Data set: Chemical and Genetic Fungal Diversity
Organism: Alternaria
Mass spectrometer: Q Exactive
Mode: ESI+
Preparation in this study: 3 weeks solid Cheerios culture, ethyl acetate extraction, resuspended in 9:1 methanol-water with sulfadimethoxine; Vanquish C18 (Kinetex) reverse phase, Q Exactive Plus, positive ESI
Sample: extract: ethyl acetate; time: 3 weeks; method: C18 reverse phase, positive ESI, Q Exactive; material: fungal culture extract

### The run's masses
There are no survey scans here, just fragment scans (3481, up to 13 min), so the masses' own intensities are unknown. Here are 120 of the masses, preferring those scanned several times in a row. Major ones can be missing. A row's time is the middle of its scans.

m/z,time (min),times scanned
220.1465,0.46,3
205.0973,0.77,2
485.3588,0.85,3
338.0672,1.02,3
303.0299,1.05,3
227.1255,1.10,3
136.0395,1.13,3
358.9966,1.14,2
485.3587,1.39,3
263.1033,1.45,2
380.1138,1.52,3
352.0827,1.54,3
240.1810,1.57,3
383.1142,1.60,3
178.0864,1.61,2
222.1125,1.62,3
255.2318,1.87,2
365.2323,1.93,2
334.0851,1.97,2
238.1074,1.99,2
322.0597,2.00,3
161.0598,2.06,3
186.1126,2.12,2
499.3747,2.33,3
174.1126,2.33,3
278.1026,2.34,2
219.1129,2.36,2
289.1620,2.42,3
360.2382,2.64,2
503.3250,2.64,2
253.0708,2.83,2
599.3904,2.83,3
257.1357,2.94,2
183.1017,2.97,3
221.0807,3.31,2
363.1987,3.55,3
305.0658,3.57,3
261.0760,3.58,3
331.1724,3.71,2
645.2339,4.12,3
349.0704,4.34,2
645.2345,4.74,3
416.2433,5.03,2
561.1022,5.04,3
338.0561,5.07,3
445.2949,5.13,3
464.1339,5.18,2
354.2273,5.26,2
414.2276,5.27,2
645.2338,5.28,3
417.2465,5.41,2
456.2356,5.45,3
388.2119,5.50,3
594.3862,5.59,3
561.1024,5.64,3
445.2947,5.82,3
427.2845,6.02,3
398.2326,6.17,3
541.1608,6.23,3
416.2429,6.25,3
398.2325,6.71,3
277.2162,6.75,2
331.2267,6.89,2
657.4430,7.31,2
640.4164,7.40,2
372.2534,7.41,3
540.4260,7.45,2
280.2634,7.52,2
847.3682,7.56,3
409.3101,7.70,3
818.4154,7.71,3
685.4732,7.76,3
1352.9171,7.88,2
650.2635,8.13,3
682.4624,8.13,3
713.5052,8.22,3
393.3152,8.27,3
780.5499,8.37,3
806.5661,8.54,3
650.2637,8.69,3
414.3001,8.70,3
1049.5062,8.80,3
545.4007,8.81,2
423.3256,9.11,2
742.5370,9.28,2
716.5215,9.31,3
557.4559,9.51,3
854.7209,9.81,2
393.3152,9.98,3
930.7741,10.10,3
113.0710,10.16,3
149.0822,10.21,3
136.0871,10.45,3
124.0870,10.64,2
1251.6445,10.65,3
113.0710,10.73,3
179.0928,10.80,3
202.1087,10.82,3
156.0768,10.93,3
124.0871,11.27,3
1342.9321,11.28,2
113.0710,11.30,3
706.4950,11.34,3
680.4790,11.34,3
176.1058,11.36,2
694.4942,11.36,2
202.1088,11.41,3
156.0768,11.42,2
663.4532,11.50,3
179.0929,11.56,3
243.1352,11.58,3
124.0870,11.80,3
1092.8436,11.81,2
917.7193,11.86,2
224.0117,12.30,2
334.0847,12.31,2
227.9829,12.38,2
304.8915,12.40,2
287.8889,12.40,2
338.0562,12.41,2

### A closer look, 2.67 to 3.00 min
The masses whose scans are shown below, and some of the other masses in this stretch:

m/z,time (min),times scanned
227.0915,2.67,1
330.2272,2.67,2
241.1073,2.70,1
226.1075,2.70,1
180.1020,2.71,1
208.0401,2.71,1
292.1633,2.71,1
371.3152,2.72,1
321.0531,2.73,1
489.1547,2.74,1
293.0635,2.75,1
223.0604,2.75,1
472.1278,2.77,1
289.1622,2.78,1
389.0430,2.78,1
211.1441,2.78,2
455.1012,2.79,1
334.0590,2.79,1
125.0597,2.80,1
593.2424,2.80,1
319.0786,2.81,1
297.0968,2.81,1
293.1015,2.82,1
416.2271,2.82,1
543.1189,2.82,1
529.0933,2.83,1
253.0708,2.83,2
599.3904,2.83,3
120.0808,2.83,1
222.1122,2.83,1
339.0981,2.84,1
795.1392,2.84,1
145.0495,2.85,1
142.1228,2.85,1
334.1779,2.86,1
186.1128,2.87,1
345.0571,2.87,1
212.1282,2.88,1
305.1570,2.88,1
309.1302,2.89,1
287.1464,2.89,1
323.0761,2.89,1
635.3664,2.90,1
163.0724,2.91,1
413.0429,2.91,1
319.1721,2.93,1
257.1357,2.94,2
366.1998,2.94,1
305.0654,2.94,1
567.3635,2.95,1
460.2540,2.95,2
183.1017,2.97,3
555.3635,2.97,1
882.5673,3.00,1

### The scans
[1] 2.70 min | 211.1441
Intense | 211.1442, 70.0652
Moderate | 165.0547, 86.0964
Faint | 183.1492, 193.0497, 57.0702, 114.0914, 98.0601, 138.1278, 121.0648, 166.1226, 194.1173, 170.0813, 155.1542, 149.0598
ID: C11H19N2O2+; most likely C11H18N2O2 as [M+H]+. No structure assigned. Estimated probability 0.94.
Peak assignments:
211.1442: C11H19N2O2+ precursor
194.1173: C11H16NO2+ (loss of NH3)
183.1492: C10H19N2O+ (loss of CO)
166.1226: C10H16NO+ (loss of CH3NO)
155.1542: C9H19N2+ (loss of C2O2)
138.1278: C9H16N+ (loss of C2H3NO2)
121.0648: C8H9O+ (loss of C3H10N2O)
114.0914: C6H12NO+ (loss of C5H7NO)
98.0601: C5H8NO+ (loss of C6H11NO)
86.0964: C5H12N+ (loss of C6H7NO2)
70.0652: C4H8N+ (loss of C7H11NO2)
57.0702: C4H9+ (loss of C7H10N2O2)
Chance of each structure for C11H18N2O2 [M+H]+:
Cyclo(proline-leucine), CC(C)CC1NC(=O)C2CCCN2C1=O: 0.28
none of these: 0.72

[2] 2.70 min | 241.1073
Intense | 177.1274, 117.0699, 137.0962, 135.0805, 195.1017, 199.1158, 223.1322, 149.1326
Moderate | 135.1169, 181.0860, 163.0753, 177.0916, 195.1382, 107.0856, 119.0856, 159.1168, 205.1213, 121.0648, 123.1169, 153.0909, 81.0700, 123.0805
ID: C12H17O5+; most likely C12H16O5 as [M+H]+. No structure assigned. Estimated probability 0.93.
Peak assignments:
195.1017: C11H15O3+ (loss of CH2O2)
181.0860: C10H13O3+ (loss of C2H4O2)
177.0916: C11H13O2+ (loss of CH2O2 + H2O)
163.0753: C10H11O2+ (loss of C2H6O3)
153.0909: C9H13O2+ (loss of C3H4O3)
137.0962: C9H13O+ (loss of C3H4O4)
135.1169: C10H15+ (loss of C2H2O5)
135.0805: C9H11O+ (loss of C3H6O4)
123.1169: C9H15+ (loss of C3H2O5)
123.0805: C8H11O+ (loss of C4H6O4)
121.0648: C8H9O+ (loss of C4H8O4)
119.0856: C9H11+ (loss of C3H6O5)
117.0699: C9H9+ (loss of C3H8O5)
107.0856: C8H11+ (loss of C4H6O5)
81.0700: C6H9+ (loss of C6H8O5)
Chance of each structure for C12H16O5 [M+H]+:
2-carboxyethyl-5-furanpentanoic acid, O=C(O)CCCCc1ccc(CCC(=O)O)o1: 0.18
3-methyl-5-carboxypropyl-2-furanpropanoic acid, Cc1cc(CCCC(=O)O)oc1CCC(=O)O: 0.04
none of these: 0.78

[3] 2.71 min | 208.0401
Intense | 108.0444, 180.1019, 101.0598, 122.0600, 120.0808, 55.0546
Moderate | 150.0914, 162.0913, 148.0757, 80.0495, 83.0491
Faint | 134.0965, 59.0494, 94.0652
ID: By mass alone: 59.0494 C3H7O+, 55.0546 C4H7+. No formula scored well. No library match.

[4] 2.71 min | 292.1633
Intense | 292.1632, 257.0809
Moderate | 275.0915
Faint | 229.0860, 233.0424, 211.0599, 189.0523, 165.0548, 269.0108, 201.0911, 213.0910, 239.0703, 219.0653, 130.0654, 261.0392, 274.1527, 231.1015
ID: Ion formula probably C13H23N3NaO3+. This ion alone may not settle the call.

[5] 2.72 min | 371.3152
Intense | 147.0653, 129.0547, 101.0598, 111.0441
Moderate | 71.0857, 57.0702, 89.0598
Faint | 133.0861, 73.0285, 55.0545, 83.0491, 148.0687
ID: Level 3: C22H42O4 | [M+H]+ | Di(2-ethylhexyl) adipate or isomer | CCCCC(CC)COC(=O)CCCCC(=O)OCC(CC)CCCC.
Peak assignments:
147.0653: C6H11O4+
129.0547: C6H9O3+
111.0441: C6H7O2+
101.0598: C5H9O2+
71.0857: C5H11+
57.0702: C4H9+
55.0545: C4H7+

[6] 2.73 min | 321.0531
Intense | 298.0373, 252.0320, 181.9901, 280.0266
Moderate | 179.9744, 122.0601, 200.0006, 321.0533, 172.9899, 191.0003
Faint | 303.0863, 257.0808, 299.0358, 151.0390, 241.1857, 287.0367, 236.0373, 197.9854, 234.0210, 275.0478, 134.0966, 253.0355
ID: Likely iron adduct ion: FeC13H17N2O4+. Estimated probability 0.72.

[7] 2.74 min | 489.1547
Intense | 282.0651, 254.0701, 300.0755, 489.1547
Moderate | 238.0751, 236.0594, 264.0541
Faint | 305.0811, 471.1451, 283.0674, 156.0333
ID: No formula scored well. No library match.

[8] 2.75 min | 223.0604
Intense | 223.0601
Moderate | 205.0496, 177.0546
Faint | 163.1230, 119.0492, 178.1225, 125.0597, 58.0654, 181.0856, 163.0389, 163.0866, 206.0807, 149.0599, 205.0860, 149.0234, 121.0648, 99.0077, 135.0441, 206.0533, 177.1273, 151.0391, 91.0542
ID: C11H11O5+; most likely C11H10O5 as [M+H]+. No structure assigned. Estimated probability 0.78.
Peak assignments:
223.0601: C11H11O5+ precursor
205.0496: C11H9O4+ (loss of H2O)
177.0546: C10H9O3+ (loss of CH2O2)
163.0389: C9H7O3+ (loss of C2H4O2)
151.0391: C8H7O3+ (loss of C3H4O2)
149.0599: C9H9O2+ (loss of C2H2O3)
149.0234: C8H5O3+ (loss of C3H6O2)
135.0441: C8H7O2+ (loss of C3H4O3)
125.0597: C7H9O2+ (loss of C4H2O3)
121.0648: C8H9O+ (loss of C3H2O4)
119.0492: C8H7O+ (loss of C3H4O4)
99.0077: C4H3O3+ (loss of C7H8O2)
91.0542: C7H7+ (loss of C4H4O5)

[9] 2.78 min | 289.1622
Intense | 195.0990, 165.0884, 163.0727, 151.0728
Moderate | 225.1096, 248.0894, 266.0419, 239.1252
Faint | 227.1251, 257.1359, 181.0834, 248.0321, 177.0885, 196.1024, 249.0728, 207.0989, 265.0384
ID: C10H21N6O4+; most likely C10H20N6O4 as [M+H]+. No structure assigned. Estimated probability 0.80.
Peak assignments:
257.1359: C9H17N6O3+ (loss of CH4O)
239.1252: C9H15N6O2+
227.1251: C8H15N6O2+ (loss of C2H6O2)
225.1096: C8H13N6O2+
207.0989: C8H11N6O+
195.0990: C7H11N6O+
177.0885: C7H9N6+
Chance of each structure for C10H20N6O4 [M+H]+:
COCNc1nc(NCOC)nc(N(CO)COC)n1: 0.33
COCN(CO)c1nc(N)nc(N(COC)COC)n1: 0.23
none of these: 0.44

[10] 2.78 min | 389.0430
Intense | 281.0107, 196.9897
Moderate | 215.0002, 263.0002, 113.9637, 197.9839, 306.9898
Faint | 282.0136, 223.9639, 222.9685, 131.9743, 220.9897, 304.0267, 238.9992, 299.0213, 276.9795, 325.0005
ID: Likely iron adduct ion: FeC16H17N2O6+. Estimated probability 0.89.

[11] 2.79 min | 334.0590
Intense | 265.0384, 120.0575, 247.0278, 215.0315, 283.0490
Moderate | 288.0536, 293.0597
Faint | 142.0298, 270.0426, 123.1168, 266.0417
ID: Neutral losses: CH2O2 to 288.0536. Formula candidates: C12H16NO8S+, score 0.51. If right, neutral C12H15NO8S, [M+H]+. Under C12H16NO8S+: assigned ions: 288.0536 C11H14NO6S+, 270.0426 C11H12NO5S+, 265.0384 C9H13O7S+, 247.0278 C9H11O6S+, 123.1168 C9H15+. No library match.

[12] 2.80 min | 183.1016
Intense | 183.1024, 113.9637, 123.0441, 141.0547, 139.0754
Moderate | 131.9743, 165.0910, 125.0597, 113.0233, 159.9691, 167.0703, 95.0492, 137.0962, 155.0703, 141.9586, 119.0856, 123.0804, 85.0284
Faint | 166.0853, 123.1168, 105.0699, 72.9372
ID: C10H15O3+; most likely C10H14O3 as [M+H]+. No structure assigned. Estimated probability 0.85.
Peak assignments:
183.1024: C10H15O3+ precursor
167.0703: C9H11O3+ (loss of CH4)
165.0910: C10H13O2+ (loss of H2O)
155.0703: C8H11O3+ (loss of C2H4)
141.0547: C7H9O3+ (loss of C3H6)
139.0754: C8H11O2+ (loss of C2H4O)
137.0962: C9H13O+ (loss of CH2O2)
125.0597: C7H9O2+ (loss of C3H6O)
123.0804: C8H11O+ (loss of C2H4O2)
123.0441: C7H7O2+ (loss of C3H8O)
119.0856: C9H11+ (loss of CH2O2 + H2O)
113.0233: C5H5O3+ (loss of C5H10)
105.0699: C8H9+ (loss of C2H6O3)
95.0492: C6H7O+ (loss of C4H8O2)
85.0284: C4H5O2+ (loss of C6H10O)

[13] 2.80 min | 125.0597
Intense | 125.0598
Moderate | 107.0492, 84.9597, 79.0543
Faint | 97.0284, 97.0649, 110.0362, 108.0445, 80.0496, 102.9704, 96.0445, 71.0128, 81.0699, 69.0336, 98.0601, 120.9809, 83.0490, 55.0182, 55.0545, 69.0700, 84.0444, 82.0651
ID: C7H9O2+; most likely C7H8O2 as [M+H]+. No structure assigned. Estimated probability 0.76.
Peak assignments:
125.0598: C7H9O2+ precursor
110.0362: C6H6O2+•
107.0492: C7H7O+ (loss of H2O)
97.0649: C6H9O+ (loss of CO)
97.0284: C5H5O2+ (loss of C2H4)
83.0490: C5H7O+ (loss of C2H2O)
81.0699: C6H9+ (loss of CO2)
79.0543: C6H7+ (loss of CH2O2)
71.0128: C3H3O2+ (loss of C4H6)
69.0700: C5H9+ (loss of C2O2)
69.0336: C4H5O+ (loss of C3H4O)
55.0545: C4H7+ (loss of C3H2O2)
55.0182: C3H3O+ (loss of C4H6O)
Chance of each structure for C7H8O2 [M+H]+:
Methylhydroquinone, Cc1cc(O)ccc1O: 0.05
Gastrodigenin, OCc1ccc(O)cc1: 0.04
3-hydroxybenzyl alcohol, OCc1cccc(O)c1: 0.04
none of these: 0.87

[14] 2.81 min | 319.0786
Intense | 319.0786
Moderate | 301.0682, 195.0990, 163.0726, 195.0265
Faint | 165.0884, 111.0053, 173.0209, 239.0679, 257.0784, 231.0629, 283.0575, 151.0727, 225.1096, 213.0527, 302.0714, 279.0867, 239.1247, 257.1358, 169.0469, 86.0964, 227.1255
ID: C14H16NaO7+; most likely C14H16O7 as [M+Na]+. No structure assigned. Estimated probability 0.95.
Peak assignments:
319.0786: C14H16NaO7+ precursor
301.0682: C14H14NaO6+ (loss of H2O)
279.0867: C14H15O6+ (loss of HNaO)
257.0784: C13H14NaO4+ (loss of CH2O3)
239.0679: C13H12NaO3+ (loss of CH4O4)
231.0629: C11H12NaO4+ (loss of C3H4O3)
213.0527: C11H10NaO3+ (loss of C3H6O4)
195.0265: C7H8NaO5+ (loss of C7H8O2)
173.0209: C8H6NaO3+ (loss of C6H10O4)
169.0469: C6H10NaO4+ (loss of C8H6O3)
163.0726: C8H12NaO2+ (loss of C6H4O5)
151.0727: C7H12NaO2+ (loss of C7H4O5)
111.0053: C3H4NaO3+

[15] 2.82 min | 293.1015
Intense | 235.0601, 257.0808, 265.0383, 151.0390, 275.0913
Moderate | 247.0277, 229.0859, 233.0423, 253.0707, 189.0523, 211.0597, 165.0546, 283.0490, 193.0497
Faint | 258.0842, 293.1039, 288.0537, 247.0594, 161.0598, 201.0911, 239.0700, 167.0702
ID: Likely Altenuene, COc1cc(O)c2c(c1)C1=CC(O)C(O)CC1(C)OC2=O or a close isomer (C15H16O6, [M+H]+). Estimated probability 0.74.
Peak assignments:
293.1039: C15H17O6+ precursor
275.0913: C15H15O5+ (loss of H2O)
257.0808: C15H13O4+ (loss of 2 H2O)
253.0707: C12H13O6+ (loss of C3H4)
247.0594: C13H11O5+ (loss of C2H6O)
239.0700: C15H11O3+ (loss of 3 H2O)
235.0601: C12H11O5+ (loss of C3H6O)
229.0859: C14H13O3+ (loss of CH2O2 + H2O)
211.0597: C10H11O5+ (loss of C5H6O)
201.0911: C13H13O2+ (loss of C2H4O4)
193.0497: C10H9O4+ (loss of C5H8O2)
167.0702: C9H11O3+ (loss of C6H6O3)
165.0546: C9H9O3+ (loss of C6H8O3)
161.0598: C10H9O2+ (loss of C5H8O4)
151.0390: C8H7O3+ (loss of C7H10O3)
Chance of each structure for C15H16O6 [M+H]+:
Altenuene, COc1cc(O)c2c(c1)C1=CC(O)C(O)CC1(C)OC2=O: 0.47
none of these: 0.53

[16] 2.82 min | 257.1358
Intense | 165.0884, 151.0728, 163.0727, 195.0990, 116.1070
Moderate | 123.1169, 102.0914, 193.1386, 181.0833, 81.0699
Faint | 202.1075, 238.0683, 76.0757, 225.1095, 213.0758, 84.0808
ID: By mass alone: 116.1070 C6H14NO+, 102.0914 C5H12NO+, 81.0699 C6H9+, 76.0757 C3H10NO+. No formula scored well. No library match.

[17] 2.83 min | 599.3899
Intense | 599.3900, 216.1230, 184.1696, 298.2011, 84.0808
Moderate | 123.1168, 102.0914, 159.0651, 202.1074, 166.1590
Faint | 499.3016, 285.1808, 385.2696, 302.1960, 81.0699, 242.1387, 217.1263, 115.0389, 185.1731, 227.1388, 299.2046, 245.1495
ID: Ion formula probably C31H55N2O9+. Estimated probability 0.67.
Peak assignments:
599.3900: C31H55N2O9+ precursor
499.3016: C25H43N2O8+ (loss of C6H12O)
385.2696: C20H37N2O5+
302.1960: C15H28NO5+
298.2011: C16H28NO4+
285.1808: C14H25N2O4+
245.1495: C11H21N2O4+
242.1387: C12H20NO4+
227.1388: C11H19N2O3+
216.1230: C10H18NO4+
202.1074: C9H16NO4+
184.1696: C11H22NO+
166.1590: C11H20N+
159.0651: C7H11O4+
123.1168: C9H15+
115.0389: C5H7O3+
102.0914: C5H12NO+
84.0808: C5H10N+
81.0699: C6H9+

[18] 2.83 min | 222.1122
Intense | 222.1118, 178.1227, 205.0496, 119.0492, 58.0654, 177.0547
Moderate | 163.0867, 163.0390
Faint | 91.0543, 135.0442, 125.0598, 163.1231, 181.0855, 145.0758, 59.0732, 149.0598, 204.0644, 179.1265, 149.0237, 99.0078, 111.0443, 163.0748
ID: Composition C12H16NO3+; not identified further. Estimated probability 0.99.
Peak assignments:
222.1118: C12H16NO3+ precursor
181.0855: C10H13O3+ (loss of C2H3N)
178.1227: C11H16NO+ (loss of CO2)
177.0547: C10H9O3+ (loss of C2H7N)
163.0748: C10H11O2+ (loss of C2H5NO)
163.0390: C9H7O3+ (loss of C3H9N)
149.0598: C9H9O2+ (loss of C3H7NO)
149.0237: C8H5O3+ (loss of C4H11N)
135.0442: C8H7O2+ (loss of C4H9NO)
125.0598: C7H9O2+ (loss of C5H7NO)
119.0492: C8H7O+ (loss of C4H9NO2)
111.0443: C6H7O2+ (loss of C6H9NO)
99.0078: C4H3O3+ (loss of C8H13N)
91.0543: C7H7+ (loss of C5H9NO3)
58.0654: C3H8N+ (loss of C9H8O3)

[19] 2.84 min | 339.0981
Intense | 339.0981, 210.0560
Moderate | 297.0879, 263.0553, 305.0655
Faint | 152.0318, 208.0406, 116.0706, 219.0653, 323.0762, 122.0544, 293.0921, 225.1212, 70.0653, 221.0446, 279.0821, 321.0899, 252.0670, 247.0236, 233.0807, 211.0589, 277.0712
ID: Neutral losses: C2H2O to 297.0879, CH2O2 to 293.0921, C5H7NO3 to 210.0560. By mass alone: 116.0706 C5H10NO2+, 70.0653 C4H8N+. No formula scored well. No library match.

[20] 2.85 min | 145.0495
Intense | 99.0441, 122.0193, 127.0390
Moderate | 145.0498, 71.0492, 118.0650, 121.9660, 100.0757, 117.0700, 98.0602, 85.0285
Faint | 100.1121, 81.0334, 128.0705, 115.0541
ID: Composition C6H9O4+; not identified further. Estimated probability 1.00.
Peak assignments:
145.0498: C6H9O4+ precursor
127.0390: C6H7O3+ (loss of H2O)
99.0441: C5H7O2+ (loss of CH2O2)
85.0285: C4H5O2+ (loss of C2H4O2)
81.0334: C5H5O+ (loss of CH2O2 + H2O)
71.0492: C4H7O+ (loss of C2H2O3)

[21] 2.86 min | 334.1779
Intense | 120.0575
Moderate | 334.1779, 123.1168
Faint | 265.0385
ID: C16H29ClNO4+; most likely C16H28ClNO4 as [M+H]+. No structure assigned. Estimated probability 0.77.
Peak assignments:
334.1779: C16H29ClNO4+ precursor
123.1168: C9H15+
120.0575: C5H11ClN+
Chance of each structure for C16H28ClNO4 [M+H]+:
CC1(C)CC(OC(=O)CCCC(=O)O)CC(C)(C)N1CCCl (in silico): 0.14
none of these: 0.86

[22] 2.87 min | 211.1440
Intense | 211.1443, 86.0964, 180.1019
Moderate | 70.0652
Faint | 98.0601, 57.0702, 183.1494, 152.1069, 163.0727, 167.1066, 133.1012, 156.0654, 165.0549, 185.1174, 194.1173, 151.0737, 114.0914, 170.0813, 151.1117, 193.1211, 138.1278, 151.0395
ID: Likely Cyclo(proline-leucine), CC(C)CC1NC(=O)C2CCCN2C1=O or a close isomer (C11H18N2O2, [M+H]+). Estimated probability 0.70.
Peak assignments:
211.1443: C11H19N2O2+ precursor
194.1173: C11H16NO2+ (loss of NH3)
183.1494: C10H19N2O+ (loss of CO)
180.1019: C10H14NO2+ (loss of CH5N)
167.1066: C10H15O2+ (loss of CH4N2)
152.1069: C9H14NO+ (loss of C2H5NO)
151.1117: C10H15O+ (loss of CH4N2O)
138.1278: C9H16N+ (loss of C2H3NO2)
133.1012: C10H13+ (loss of CH6N2O2)
114.0914: C6H12NO+ (loss of C5H7NO)
98.0601: C5H8NO+ (loss of C6H11NO)
86.0964: C5H12N+ (loss of C6H7NO2)
70.0652: C4H8N+ (loss of C7H11NO2)
57.0702: C4H9+ (loss of C7H10N2O2)
Chance of each structure for C11H18N2O2 [M+H]+:
Cyclo(proline-leucine), CC(C)CC1NC(=O)C2CCCN2C1=O: 0.46
CC(C)C1C(=O)N2CCCC2C(=O)N1C: 0.05
none of these: 0.49

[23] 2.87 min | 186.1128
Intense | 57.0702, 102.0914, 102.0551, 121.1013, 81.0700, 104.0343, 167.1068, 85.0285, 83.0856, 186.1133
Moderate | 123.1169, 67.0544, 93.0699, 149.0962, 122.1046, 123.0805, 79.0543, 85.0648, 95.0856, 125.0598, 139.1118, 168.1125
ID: C9H16NO3+; most likely C9H15NO3 as [M+H]+. No structure assigned. Estimated probability 0.81.
Peak assignments:
186.1133: C9H16NO3+ precursor
125.0598: C7H9O2+ (loss of C2H7NO)
123.0805: C8H11O+ (loss of CH5NO2)
104.0343: C3H6NO3+ (loss of C6H10)
102.0914: C5H12NO+ (loss of C4H4O2)
102.0551: C4H8NO2+ (loss of C5H8O)
95.0856: C7H11+ (loss of C2H5NO3)
93.0699: C7H9+ (loss of C2H7NO3)
85.0648: C5H9O+ (loss of C4H7NO2)
85.0285: C4H5O2+ (loss of C5H11NO)
83.0856: C6H11+ (loss of C3H5NO3)
81.0700: C6H9+ (loss of C3H7NO3)
79.0543: C6H7+ (loss of C3H9NO3)
67.0544: C5H7+ (loss of C4H9NO3)
57.0702: C4H9+ (loss of C5H7NO3)
Chance of each structure for C9H15NO3 [M+H]+:
CC(=O)CC(=O)NC(=O)CC(C)C (in silico): 0.07
2-methyl-N-(3-oxobutanoyl)butanamide, CCC(C)C(=O)NC(=O)CC(C)=O: 0.06
N-(3-oxobutanoyl)pentanamide, CCCCC(=O)NC(=O)CC(C)=O: 0.04
none of these: 0.83

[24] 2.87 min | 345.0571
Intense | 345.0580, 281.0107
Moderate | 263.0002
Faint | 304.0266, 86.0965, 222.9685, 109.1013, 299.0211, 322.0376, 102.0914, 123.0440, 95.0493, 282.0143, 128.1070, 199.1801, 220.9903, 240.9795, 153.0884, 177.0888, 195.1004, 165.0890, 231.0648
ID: By mass alone: 128.1070 C7H14NO+, 123.0440 C7H7O2+, 109.1013 C8H13+, 102.0914 C5H12NO+, 95.0493 C6H7O+, 86.0965 C5H12N+. No formula scored well. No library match.

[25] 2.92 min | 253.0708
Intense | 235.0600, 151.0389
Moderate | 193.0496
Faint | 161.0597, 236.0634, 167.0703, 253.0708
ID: C12H13O6+; most likely C12H12O6 as [M+H]+. No structure assigned. Estimated probability 0.99.
Peak assignments:
253.0708: C12H13O6+ precursor
235.0600: C12H11O5+ (loss of H2O)
193.0496: C10H9O4+ (loss of C2H4O2)
167.0703: C9H11O3+ (loss of C3H2O3)
161.0597: C10H9O2+ (loss of C2H4O4)
151.0389: C8H7O3+ (loss of C4H6O3)
Chance of each structure for C12H12O6 [M+H]+:
Cc1cc(O)cc2c1C(=O)CC(O)(CC(=O)O)O2 (in silico): 0.10
5-(2,4-dihydroxy-6-methylphenyl)-3,5-dioxopentanoic acid, Cc1cc(O)cc(O)c1C(=O)CC(=O)CC(=O)O: 0.06
CC1(O)CC(=O)c2c(CC(=O)O)cc(O)cc2O1 (in silico): 0.06
none of these: 0.78

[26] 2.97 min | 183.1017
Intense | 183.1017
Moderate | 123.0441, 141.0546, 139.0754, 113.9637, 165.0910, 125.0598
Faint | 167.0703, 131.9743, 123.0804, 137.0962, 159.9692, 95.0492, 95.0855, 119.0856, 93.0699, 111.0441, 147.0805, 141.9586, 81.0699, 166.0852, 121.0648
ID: Composition C10H15O3+; not identified further. Estimated probability 1.00.
Peak assignments:
183.1017: C10H15O3+ precursor
167.0703: C9H11O3+ (loss of CH4)
165.0910: C10H13O2+ (loss of H2O)
147.0805: C10H11O+ (loss of 2 H2O)
141.0546: C7H9O3+ (loss of C3H6)
139.0754: C8H11O2+ (loss of C2H4O)
137.0962: C9H13O+ (loss of CH2O2)
125.0598: C7H9O2+ (loss of C3H6O)
123.0804: C8H11O+ (loss of C2H4O2)
123.0441: C7H7O2+ (loss of C3H8O)
121.0648: C8H9O+ (loss of C2H6O2)
119.0856: C9H11+ (loss of CH2O2 + H2O)
111.0441: C6H7O2+ (loss of C4H8O)
95.0855: C7H11+ (loss of C3H4O3)
95.0492: C6H7O+ (loss of C4H8O2)
93.0699: C7H9+ (loss of C3H6O3)
81.0699: C6H9+ (loss of C4H6O3)

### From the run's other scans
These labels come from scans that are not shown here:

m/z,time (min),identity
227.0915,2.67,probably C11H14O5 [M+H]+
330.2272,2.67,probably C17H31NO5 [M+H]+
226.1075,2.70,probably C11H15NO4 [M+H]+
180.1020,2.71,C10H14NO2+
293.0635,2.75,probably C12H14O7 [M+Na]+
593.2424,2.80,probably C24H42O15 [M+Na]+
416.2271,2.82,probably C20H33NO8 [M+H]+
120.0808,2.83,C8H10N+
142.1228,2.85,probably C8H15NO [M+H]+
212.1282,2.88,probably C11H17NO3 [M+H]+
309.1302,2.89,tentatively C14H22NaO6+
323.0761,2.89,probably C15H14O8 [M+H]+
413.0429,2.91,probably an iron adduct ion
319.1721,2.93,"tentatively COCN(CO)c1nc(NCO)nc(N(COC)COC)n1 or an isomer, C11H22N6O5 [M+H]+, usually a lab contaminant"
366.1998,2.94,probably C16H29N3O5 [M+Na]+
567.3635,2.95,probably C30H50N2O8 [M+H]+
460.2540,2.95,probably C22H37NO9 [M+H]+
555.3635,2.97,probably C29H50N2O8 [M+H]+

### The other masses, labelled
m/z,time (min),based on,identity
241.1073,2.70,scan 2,probably C12H16O5 [M+H]+
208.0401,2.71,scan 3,unlabelled
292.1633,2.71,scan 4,tentatively C13H23N3NaO3+
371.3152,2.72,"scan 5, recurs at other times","tentatively Di(2-ethylhexyl) adipate or an isomer, C22H42O4 [M+H]+, usually a lab contaminant (perhaps background, or a peak's tail)"
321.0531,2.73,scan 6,probably an iron adduct ion
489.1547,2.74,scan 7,unlabelled
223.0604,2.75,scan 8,probably C11H10O5 [M+H]+
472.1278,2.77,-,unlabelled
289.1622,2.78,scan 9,probably C10H20N6O4 [M+H]+
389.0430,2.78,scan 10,probably an iron adduct ion
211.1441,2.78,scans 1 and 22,"likely Cyclo(proline-leucine) or an isomer, C11H18N2O2 [M+H]+"
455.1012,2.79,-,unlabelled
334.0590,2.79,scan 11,unlabelled
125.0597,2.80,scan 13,probably C7H8O2 [M+H]+
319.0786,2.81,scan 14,probably C14H16O7 [M+Na]+
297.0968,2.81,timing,probably [M+H]+ of the molecule that gives 319.0786 (C14H16O7)
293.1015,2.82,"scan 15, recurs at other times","likely Altenuene or an isomer, C15H16O6 [M+H]+ (perhaps background, or a peak's tail)"
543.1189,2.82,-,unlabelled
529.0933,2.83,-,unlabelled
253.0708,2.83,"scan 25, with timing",probably [M+H-H2O]+ of the molecule that gives 293.0635 (C12H14O7)
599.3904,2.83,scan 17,tentatively C31H55N2O9+
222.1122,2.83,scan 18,C12H16NO3+
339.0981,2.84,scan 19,unlabelled
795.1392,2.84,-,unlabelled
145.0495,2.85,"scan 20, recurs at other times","C6H9O4+ (perhaps background, or a peak's tail)"
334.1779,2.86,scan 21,probably C16H28ClNO4 [M+H]+
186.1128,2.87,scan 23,probably C9H15NO3 [M+H]+
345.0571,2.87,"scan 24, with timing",probably [M+Na]+ of the molecule that gives 323.0761 (C15H14O8)
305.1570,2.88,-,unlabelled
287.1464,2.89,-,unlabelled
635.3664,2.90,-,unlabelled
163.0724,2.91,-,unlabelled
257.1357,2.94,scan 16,unlabelled
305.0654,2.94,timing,probably [M+H-H2O]+ of the molecule that gives 323.0761 (C15H14O8)
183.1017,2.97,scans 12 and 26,probably C10H14O3 [M+H]+
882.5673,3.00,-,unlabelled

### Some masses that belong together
- At 2.75 min, 2 masses probably come from one molecule, C12H14O7: 293.0635 [M+Na]+ and 253.0708 [M+H-H2O]+.
- At 2.81 min, 2 masses probably come from one molecule, C14H16O7: 319.0786 [M+Na]+ and 297.0968 [M+H]+.
- At 2.89 min, 3 masses probably come from one molecule, C15H14O8: 323.0761 [M+H]+, 345.0571 [M+Na]+ and 305.0654 [M+H-H2O]+.